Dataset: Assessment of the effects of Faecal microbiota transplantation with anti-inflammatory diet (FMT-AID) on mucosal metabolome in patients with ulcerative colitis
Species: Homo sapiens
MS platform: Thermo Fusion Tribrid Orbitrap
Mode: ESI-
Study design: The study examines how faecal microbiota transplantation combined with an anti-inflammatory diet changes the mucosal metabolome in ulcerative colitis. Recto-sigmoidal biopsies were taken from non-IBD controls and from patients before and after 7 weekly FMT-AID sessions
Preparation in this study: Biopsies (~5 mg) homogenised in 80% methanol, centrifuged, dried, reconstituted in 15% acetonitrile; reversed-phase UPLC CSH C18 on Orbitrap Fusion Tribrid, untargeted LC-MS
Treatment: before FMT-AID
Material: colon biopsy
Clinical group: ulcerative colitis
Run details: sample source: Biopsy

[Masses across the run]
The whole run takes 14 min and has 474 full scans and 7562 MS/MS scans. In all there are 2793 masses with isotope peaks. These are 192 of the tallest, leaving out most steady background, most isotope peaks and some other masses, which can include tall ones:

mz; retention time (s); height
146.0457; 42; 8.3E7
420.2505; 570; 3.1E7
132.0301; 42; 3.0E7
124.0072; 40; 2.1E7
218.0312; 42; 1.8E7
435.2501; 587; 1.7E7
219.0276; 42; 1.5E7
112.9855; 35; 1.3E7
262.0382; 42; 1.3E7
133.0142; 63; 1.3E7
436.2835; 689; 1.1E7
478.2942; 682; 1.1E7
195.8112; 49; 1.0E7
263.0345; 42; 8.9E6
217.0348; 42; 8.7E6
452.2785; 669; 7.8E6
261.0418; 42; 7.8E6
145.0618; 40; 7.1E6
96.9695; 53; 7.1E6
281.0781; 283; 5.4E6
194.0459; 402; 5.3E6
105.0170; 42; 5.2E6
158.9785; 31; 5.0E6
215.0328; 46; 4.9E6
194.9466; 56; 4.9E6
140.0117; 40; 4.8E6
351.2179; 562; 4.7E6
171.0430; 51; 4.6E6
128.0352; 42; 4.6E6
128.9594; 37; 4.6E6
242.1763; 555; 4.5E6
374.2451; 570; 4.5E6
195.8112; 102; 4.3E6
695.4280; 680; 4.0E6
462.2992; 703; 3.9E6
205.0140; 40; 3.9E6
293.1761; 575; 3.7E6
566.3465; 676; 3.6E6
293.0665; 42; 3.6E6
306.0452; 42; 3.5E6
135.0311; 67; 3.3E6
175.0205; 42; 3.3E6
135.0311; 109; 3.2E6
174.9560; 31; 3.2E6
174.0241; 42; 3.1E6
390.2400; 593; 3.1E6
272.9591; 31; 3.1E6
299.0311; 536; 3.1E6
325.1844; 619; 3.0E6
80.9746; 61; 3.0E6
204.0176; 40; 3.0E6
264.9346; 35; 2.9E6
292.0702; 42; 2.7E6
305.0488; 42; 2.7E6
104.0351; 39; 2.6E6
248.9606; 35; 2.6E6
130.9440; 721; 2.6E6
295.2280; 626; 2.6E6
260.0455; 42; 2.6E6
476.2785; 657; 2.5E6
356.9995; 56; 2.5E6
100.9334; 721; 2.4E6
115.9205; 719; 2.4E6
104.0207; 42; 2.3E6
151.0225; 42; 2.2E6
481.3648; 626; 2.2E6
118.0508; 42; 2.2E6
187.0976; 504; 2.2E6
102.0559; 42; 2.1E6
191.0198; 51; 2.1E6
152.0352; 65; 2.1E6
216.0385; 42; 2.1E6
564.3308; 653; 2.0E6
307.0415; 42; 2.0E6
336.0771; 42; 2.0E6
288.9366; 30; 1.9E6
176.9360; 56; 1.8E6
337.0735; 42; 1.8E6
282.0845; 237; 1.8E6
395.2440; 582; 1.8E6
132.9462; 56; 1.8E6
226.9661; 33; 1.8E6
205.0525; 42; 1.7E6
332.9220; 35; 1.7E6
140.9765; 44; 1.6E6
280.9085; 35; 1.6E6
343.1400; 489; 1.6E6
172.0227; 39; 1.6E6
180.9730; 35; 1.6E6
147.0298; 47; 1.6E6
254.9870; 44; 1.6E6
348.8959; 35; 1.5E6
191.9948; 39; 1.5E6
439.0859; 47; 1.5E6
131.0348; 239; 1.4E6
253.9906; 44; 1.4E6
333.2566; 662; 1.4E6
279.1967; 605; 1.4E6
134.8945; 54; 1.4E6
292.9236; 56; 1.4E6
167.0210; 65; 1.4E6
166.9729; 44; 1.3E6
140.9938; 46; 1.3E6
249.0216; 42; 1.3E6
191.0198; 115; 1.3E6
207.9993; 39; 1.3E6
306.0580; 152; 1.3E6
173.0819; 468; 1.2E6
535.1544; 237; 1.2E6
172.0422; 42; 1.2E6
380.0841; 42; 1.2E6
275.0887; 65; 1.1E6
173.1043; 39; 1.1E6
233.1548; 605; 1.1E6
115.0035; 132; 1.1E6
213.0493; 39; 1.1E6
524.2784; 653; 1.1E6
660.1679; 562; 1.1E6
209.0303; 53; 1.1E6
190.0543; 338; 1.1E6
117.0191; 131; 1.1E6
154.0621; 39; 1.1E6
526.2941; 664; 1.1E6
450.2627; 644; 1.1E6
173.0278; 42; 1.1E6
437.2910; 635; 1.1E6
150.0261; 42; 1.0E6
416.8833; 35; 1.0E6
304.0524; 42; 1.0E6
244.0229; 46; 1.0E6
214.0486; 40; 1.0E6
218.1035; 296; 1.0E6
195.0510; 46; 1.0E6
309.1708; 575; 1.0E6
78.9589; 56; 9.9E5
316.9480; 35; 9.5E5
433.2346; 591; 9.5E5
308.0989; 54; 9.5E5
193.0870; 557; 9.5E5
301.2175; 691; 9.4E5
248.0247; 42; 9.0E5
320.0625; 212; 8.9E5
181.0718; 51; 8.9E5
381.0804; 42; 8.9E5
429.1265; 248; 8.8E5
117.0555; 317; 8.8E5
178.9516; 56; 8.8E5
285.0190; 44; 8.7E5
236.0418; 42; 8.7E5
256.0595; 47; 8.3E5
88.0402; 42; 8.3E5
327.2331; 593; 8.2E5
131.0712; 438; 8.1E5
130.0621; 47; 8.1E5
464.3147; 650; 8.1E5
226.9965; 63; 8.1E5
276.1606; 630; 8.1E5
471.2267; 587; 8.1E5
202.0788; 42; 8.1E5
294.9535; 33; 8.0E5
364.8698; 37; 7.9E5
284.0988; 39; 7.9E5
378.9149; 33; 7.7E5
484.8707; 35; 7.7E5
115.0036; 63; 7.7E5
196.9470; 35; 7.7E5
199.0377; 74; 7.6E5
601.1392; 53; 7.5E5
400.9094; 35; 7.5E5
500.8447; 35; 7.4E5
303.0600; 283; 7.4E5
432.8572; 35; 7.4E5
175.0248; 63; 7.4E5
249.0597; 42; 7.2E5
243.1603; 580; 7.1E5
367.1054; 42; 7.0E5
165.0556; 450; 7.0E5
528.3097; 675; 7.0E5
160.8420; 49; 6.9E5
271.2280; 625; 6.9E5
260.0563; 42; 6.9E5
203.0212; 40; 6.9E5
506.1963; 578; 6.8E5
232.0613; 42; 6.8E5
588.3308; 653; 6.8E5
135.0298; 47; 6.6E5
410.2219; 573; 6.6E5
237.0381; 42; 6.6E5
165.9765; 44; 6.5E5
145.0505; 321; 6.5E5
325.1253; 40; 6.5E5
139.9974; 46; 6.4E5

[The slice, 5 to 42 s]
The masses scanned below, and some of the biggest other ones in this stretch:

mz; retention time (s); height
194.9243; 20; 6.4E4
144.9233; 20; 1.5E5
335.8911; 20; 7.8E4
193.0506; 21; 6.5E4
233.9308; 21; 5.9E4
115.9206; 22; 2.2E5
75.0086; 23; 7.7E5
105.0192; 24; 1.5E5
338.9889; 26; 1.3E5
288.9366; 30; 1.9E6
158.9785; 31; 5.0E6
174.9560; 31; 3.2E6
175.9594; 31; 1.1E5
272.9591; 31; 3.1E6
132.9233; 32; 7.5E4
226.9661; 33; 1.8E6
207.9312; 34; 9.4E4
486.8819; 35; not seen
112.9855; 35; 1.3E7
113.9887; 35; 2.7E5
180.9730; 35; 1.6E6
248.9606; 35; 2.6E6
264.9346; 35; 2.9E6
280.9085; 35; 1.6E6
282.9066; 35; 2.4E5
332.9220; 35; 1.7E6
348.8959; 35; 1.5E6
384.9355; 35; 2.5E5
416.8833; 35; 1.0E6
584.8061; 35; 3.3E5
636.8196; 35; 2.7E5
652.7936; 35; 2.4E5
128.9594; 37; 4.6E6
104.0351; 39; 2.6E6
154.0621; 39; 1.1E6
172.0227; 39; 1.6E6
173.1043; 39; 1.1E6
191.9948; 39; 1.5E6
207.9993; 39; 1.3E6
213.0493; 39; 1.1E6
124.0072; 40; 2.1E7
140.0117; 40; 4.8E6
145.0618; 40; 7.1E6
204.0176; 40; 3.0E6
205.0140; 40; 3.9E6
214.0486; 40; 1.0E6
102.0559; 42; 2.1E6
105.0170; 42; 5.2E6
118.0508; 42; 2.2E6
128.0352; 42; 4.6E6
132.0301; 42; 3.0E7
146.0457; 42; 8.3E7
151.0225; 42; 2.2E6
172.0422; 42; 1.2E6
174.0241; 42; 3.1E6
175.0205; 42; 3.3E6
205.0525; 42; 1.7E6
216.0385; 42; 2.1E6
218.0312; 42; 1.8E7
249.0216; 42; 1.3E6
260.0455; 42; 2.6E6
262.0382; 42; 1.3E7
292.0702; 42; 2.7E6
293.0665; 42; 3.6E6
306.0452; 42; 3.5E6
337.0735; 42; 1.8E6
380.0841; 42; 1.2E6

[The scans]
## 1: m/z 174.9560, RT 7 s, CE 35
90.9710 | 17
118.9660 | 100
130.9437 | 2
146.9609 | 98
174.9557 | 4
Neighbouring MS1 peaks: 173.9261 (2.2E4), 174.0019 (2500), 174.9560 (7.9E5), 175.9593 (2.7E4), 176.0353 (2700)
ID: Reads as calcium adduct ion (CaC3H3O6-). Confidence 0.89.

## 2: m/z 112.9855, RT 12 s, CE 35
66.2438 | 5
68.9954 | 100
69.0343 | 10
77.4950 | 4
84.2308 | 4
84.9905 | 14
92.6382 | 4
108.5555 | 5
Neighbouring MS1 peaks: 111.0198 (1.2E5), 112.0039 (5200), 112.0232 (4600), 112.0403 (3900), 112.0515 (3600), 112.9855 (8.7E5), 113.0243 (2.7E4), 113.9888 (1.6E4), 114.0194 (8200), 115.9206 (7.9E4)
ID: [M-H]- of C2HF3O2, probably Trifluoroacetic acid, O=C(O)C(F)(F)F. Confidence 0.81.
Possible structures for C2HF3O2 [M-H]- (probability): Trifluoroacetic acid, O=C(O)C(F)(F)F 0.81; not listed 0.19
Peak formulas, by exact mass: 84.9905 CF3O-; 68.9954 CF3-

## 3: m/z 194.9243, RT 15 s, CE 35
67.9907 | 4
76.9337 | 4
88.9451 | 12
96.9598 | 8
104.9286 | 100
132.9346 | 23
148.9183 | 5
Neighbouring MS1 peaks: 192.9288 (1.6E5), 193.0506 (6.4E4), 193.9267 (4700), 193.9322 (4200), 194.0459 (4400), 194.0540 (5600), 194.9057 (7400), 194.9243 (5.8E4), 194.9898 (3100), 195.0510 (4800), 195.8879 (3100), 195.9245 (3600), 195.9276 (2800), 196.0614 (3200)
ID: Reads as inorganic or metal-containing ion. Confidence 0.80.

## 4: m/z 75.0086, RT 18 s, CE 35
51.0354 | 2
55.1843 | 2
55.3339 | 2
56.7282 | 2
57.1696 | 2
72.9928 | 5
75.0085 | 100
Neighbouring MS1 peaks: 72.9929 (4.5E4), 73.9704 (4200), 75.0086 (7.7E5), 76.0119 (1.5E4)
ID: Ion formula C2H3O3-; adduct and structure open. This scan alone may not settle the call.

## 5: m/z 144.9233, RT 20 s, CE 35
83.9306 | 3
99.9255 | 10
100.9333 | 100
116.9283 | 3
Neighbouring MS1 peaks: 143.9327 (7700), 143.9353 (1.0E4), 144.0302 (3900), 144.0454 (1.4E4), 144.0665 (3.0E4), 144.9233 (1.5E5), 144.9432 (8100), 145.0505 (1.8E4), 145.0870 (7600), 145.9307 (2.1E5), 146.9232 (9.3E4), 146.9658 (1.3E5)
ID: Reads as inorganic or metal-containing ion. Confidence 0.80.

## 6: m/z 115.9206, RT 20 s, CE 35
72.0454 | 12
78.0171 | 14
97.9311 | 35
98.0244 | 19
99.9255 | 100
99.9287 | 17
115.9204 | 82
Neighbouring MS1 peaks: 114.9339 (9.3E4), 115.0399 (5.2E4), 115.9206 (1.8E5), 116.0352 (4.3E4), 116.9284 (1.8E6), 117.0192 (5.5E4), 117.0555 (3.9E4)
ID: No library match. No formula scored well.

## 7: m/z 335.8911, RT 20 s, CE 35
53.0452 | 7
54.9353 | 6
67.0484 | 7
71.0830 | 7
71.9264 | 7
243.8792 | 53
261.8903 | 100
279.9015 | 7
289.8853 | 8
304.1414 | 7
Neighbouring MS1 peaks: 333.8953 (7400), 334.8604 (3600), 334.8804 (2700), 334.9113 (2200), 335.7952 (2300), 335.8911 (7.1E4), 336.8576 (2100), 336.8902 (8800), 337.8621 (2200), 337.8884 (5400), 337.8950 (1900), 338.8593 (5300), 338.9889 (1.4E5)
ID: Reads as inorganic or metal-containing ion. Confidence 0.80.

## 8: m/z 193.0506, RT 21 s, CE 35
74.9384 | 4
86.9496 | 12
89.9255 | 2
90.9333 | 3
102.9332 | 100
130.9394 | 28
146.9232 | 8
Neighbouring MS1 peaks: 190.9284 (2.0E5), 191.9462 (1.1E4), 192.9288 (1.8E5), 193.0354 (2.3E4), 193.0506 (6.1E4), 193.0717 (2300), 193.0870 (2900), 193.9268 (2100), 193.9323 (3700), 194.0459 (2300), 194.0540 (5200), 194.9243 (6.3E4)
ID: Best ion formula, uncertain: C10H9O4-. Much of the strong signal is not assigned to this ion. The spectrum may be mixed.

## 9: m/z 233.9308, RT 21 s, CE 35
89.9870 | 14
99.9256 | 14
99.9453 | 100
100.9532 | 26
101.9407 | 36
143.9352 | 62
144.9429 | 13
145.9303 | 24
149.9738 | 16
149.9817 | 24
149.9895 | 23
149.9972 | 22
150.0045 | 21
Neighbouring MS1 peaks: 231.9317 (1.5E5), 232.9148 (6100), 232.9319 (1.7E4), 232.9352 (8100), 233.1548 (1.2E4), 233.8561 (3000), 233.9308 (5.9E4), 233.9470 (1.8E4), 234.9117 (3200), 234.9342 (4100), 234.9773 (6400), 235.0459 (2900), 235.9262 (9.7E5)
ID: Reads as inorganic or metal-containing ion. Confidence 0.80.

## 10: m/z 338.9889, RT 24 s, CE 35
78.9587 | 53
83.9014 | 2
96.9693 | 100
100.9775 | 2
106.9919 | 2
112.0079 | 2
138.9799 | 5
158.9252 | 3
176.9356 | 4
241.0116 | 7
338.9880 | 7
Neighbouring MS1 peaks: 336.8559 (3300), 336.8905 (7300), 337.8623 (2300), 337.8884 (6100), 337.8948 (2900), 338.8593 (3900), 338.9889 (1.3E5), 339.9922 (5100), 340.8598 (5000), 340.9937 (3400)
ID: C6H13O12P2-; most likely C6H14O12P2 as [M-H]-. No structure assigned. Confidence 0.99.
Peak formulas, by exact mass: 338.9880 C6H13O12P2- (precursor); 241.0116 C6H10O8P-; 138.9799 C2H4O5P-; 96.9693 H2O4P-; 78.9587 O3P-

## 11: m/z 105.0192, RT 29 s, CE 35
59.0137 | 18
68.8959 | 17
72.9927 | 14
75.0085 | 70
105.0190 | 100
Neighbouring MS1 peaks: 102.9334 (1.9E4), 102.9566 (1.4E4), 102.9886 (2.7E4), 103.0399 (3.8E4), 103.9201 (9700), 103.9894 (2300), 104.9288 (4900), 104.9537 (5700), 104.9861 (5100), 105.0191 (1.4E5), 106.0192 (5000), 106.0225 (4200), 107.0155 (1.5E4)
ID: Ion formula C3H5O4-; adduct and structure open. Confidence 0.99.
Peak formulas, by exact mass: 105.0190 C3H5O4- (precursor); 75.0085 C2H3O3-; 72.9927 C2HO3-; 59.0137 C2H3O2-

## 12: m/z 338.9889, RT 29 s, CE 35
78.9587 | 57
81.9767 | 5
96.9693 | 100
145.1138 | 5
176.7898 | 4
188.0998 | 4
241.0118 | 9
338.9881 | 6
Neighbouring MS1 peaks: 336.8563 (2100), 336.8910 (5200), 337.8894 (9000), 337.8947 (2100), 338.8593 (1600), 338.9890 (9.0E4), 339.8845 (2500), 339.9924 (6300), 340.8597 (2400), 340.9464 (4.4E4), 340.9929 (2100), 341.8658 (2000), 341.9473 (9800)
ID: C6H13O12P2-; most likely C6H14O12P2 as [M-H]-. No structure assigned. Confidence 0.98. Class: Organooxygen compounds.
Peak formulas, by exact mass: 338.9881 C6H13O12P2- (precursor); 241.0118 C6H10O8P-; 96.9693 H2O4P-; 78.9587 O3P-

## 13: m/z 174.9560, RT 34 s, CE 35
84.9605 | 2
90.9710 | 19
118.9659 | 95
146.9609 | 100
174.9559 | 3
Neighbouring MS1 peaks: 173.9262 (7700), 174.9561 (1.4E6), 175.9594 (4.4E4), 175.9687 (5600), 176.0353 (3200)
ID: Reads as calcium adduct ion (CaC3H3O6-). Confidence 0.89.

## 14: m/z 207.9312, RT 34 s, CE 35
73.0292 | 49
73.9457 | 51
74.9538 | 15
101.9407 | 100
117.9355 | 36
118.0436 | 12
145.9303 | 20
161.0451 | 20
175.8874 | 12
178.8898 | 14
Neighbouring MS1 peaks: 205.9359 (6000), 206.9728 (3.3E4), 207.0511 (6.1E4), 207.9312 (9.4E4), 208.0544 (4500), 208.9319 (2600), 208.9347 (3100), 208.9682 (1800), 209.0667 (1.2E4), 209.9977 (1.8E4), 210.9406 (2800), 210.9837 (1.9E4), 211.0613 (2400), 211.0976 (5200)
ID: Reads as inorganic or metal-containing ion. Confidence 0.80.

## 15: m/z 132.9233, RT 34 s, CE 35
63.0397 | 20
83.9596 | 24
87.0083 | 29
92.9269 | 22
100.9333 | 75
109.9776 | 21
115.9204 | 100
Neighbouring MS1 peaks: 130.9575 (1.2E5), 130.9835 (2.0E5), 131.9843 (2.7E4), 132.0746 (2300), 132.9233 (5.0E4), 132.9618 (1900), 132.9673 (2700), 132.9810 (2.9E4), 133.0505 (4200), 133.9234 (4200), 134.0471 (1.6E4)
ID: Reads as inorganic or metal-containing ion. This scan alone may not settle the call. Confidence 0.78.

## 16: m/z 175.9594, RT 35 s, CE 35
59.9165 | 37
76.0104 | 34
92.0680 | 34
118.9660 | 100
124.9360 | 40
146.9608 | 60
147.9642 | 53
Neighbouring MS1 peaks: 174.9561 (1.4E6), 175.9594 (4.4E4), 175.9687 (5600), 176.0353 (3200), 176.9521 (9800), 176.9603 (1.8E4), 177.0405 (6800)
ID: Reads as inorganic or metal-containing ion. Confidence 0.65.

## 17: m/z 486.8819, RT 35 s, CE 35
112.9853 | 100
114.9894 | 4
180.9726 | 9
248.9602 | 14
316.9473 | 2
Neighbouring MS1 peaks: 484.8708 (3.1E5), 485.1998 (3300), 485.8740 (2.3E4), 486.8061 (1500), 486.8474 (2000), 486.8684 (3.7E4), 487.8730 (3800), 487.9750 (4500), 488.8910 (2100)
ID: Reads as inorganic or metal-containing ion. Confidence 0.65.

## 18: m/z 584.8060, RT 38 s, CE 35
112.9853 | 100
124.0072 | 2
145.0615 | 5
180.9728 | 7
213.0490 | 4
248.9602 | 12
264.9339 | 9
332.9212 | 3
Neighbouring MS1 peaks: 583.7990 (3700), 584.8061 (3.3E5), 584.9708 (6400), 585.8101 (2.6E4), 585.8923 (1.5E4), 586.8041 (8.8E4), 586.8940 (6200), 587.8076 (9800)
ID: Reads as inorganic or metal-containing ion. Confidence 0.80.

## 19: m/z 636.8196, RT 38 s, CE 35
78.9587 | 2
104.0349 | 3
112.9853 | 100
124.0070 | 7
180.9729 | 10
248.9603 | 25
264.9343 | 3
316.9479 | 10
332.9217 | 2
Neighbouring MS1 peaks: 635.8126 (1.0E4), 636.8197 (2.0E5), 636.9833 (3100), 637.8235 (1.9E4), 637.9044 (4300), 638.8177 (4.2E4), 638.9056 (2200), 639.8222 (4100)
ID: Reads as inorganic or metal-containing ion. Confidence 0.80.

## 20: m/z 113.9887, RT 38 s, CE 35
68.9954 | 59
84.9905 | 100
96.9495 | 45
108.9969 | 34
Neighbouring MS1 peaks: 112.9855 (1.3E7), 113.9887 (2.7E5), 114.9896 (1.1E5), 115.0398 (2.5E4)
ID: Best ion formula, uncertain: C2F3O2-. The selected precursor is its M+1 isotope peak. Confidence 0.80.

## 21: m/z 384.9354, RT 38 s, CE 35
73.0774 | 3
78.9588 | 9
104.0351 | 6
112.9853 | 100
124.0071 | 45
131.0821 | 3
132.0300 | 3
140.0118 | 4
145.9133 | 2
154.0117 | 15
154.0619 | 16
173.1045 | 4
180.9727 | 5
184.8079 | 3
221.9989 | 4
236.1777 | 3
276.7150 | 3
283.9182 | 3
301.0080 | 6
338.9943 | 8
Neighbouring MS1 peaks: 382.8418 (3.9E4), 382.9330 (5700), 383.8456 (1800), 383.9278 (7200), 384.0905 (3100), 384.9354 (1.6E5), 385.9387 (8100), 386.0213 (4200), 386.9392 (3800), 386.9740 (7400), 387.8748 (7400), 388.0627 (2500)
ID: Reads as salt cluster ion (C6H6O12Na5-). Confidence 0.83.

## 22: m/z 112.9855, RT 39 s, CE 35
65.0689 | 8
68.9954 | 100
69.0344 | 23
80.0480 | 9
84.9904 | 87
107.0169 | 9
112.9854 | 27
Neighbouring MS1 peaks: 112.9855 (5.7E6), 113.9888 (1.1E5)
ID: [M-H]- of C2HF3O2, probably Trifluoroacetic acid, O=C(O)C(F)(F)F. Confidence 0.74.
Possible structures for C2HF3O2 [M-H]- (probability): Trifluoroacetic acid, O=C(O)C(F)(F)F 0.74; not listed 0.26
Peak formulas, by exact mass: 112.9854 C2F3O2- (precursor); 84.9904 CF3O-; 68.9954 CF3-

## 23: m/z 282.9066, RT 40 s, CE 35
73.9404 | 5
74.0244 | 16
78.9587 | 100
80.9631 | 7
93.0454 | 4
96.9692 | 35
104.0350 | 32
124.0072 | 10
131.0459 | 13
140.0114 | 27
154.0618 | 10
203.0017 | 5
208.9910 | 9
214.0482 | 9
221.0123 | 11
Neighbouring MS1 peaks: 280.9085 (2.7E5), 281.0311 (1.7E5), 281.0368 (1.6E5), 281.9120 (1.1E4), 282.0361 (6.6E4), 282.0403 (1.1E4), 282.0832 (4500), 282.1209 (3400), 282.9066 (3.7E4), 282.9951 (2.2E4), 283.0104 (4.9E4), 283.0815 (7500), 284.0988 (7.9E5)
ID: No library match. No formula scored well. The spectrum may be mixed.

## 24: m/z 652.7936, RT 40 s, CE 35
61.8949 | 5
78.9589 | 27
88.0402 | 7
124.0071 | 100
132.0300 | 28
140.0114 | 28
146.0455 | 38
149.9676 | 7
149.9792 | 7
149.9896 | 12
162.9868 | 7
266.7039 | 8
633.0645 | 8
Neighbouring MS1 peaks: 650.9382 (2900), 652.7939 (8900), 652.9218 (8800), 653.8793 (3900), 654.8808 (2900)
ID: Reads as inorganic or metal-containing ion. This scan alone may not settle the call. Confidence 0.78.

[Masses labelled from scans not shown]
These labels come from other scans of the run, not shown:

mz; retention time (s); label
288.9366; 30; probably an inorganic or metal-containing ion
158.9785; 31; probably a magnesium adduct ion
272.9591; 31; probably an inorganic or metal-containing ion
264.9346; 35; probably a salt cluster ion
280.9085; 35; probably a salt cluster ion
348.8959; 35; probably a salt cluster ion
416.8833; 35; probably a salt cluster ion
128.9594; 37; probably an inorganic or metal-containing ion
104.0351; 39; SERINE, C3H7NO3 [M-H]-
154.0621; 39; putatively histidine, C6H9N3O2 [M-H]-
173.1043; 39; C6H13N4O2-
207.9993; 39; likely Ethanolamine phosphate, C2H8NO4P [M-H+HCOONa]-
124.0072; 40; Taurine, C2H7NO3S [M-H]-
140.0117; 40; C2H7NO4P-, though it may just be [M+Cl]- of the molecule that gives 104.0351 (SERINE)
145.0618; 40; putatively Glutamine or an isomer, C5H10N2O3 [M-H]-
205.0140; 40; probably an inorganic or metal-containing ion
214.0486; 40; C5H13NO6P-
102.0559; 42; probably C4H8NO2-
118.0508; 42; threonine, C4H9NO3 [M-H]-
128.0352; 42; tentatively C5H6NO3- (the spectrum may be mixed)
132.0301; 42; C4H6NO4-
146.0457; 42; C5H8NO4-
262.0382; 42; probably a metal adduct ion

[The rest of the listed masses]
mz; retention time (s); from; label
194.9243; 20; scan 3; probably an inorganic or metal-containing ion
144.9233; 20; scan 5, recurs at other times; probably an inorganic or metal-containing ion (perhaps background, or a peak's tail)
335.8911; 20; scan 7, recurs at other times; probably an inorganic or metal-containing ion (perhaps background, or a peak's tail)
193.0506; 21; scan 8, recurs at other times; tentatively C10H9O4- (the spectrum may be mixed) (perhaps background, or a peak's tail)
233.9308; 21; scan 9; probably an inorganic or metal-containing ion
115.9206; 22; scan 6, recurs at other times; no label (perhaps background, or a peak's tail)
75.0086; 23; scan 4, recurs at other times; probably C2H3O3- (perhaps background, or a peak's tail)
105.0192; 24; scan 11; C3H5O4-
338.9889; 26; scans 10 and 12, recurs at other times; probably C6H14O12P2 [M-H]- (perhaps background, or a peak's tail)
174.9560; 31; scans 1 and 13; probably a calcium adduct ion
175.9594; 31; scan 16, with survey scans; probably an isotope peak of 174.9560
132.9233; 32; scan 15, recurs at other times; probably an inorganic or metal-containing ion (perhaps background, or a peak's tail)
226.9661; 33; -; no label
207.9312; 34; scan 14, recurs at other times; probably an inorganic or metal-containing ion (perhaps background, or a peak's tail)
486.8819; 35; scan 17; probably an inorganic or metal-containing ion (not in the survey scan, so doubtful)
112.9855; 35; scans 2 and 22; likely Trifluoroacetic acid, C2HF3O2 [M-H]-, usually a lab contaminant
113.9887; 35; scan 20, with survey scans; probably an isotope peak of 112.9855
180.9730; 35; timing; probably [M-H+HCOONa]- of the molecule that gives 112.9855 (likely Trifluoroacetic acid), usually a lab contaminant
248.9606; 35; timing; probably [2M+Na-2H]- of the molecule that gives 112.9855 (likely Trifluoroacetic acid), usually a lab contaminant
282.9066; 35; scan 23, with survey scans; probably an isotope peak of 280.9085
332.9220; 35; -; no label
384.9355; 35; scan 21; probably a salt cluster ion
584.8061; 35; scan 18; probably an inorganic or metal-containing ion
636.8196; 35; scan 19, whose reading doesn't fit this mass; no label
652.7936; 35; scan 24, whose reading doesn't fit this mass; no label
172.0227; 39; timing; probably [M-H+HCOONa]- of the molecule that gives 104.0351 (SERINE)
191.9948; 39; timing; probably [M-H+HCOONa]- of the molecule that gives 124.0072 (Taurine)
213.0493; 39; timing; probably [M-H+HCOONa]- of the molecule that gives 145.0618 (putatively Glutamine or an isomer)
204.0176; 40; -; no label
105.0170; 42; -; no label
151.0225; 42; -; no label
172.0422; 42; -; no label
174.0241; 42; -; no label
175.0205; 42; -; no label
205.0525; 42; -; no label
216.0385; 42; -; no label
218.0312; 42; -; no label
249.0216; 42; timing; probably [2M-H]- of the molecule that gives 124.0072 (Taurine)
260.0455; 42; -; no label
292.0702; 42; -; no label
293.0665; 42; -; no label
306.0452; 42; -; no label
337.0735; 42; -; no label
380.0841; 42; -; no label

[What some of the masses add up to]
- At 35 s, 3 masses probably come from one molecule, likely Trifluoroacetic acid (C2HF3O2), usually a lab contaminant: 112.9855 [M-H]-, 180.9730 [M-H+HCOONa]- and 248.9606 [2M+Na-2H]-.
- At 39 s, 2 masses probably come from one molecule, SERINE (C3H7NO3): 104.0351 [M-H]- and 172.0227 [M-H+HCOONa]-.
- At 40 s, 3 masses probably come from one molecule, Taurine (C2H7NO3S): 124.0072 [M-H]-, 191.9948 [M-H+HCOONa]- and 249.0216 [2M-H]-.
- At 40 s, 2 masses probably come from one molecule, putatively Glutamine or an isomer (C5H10N2O3): 145.0618 [M-H]- and 213.0493 [M-H+HCOONa]-.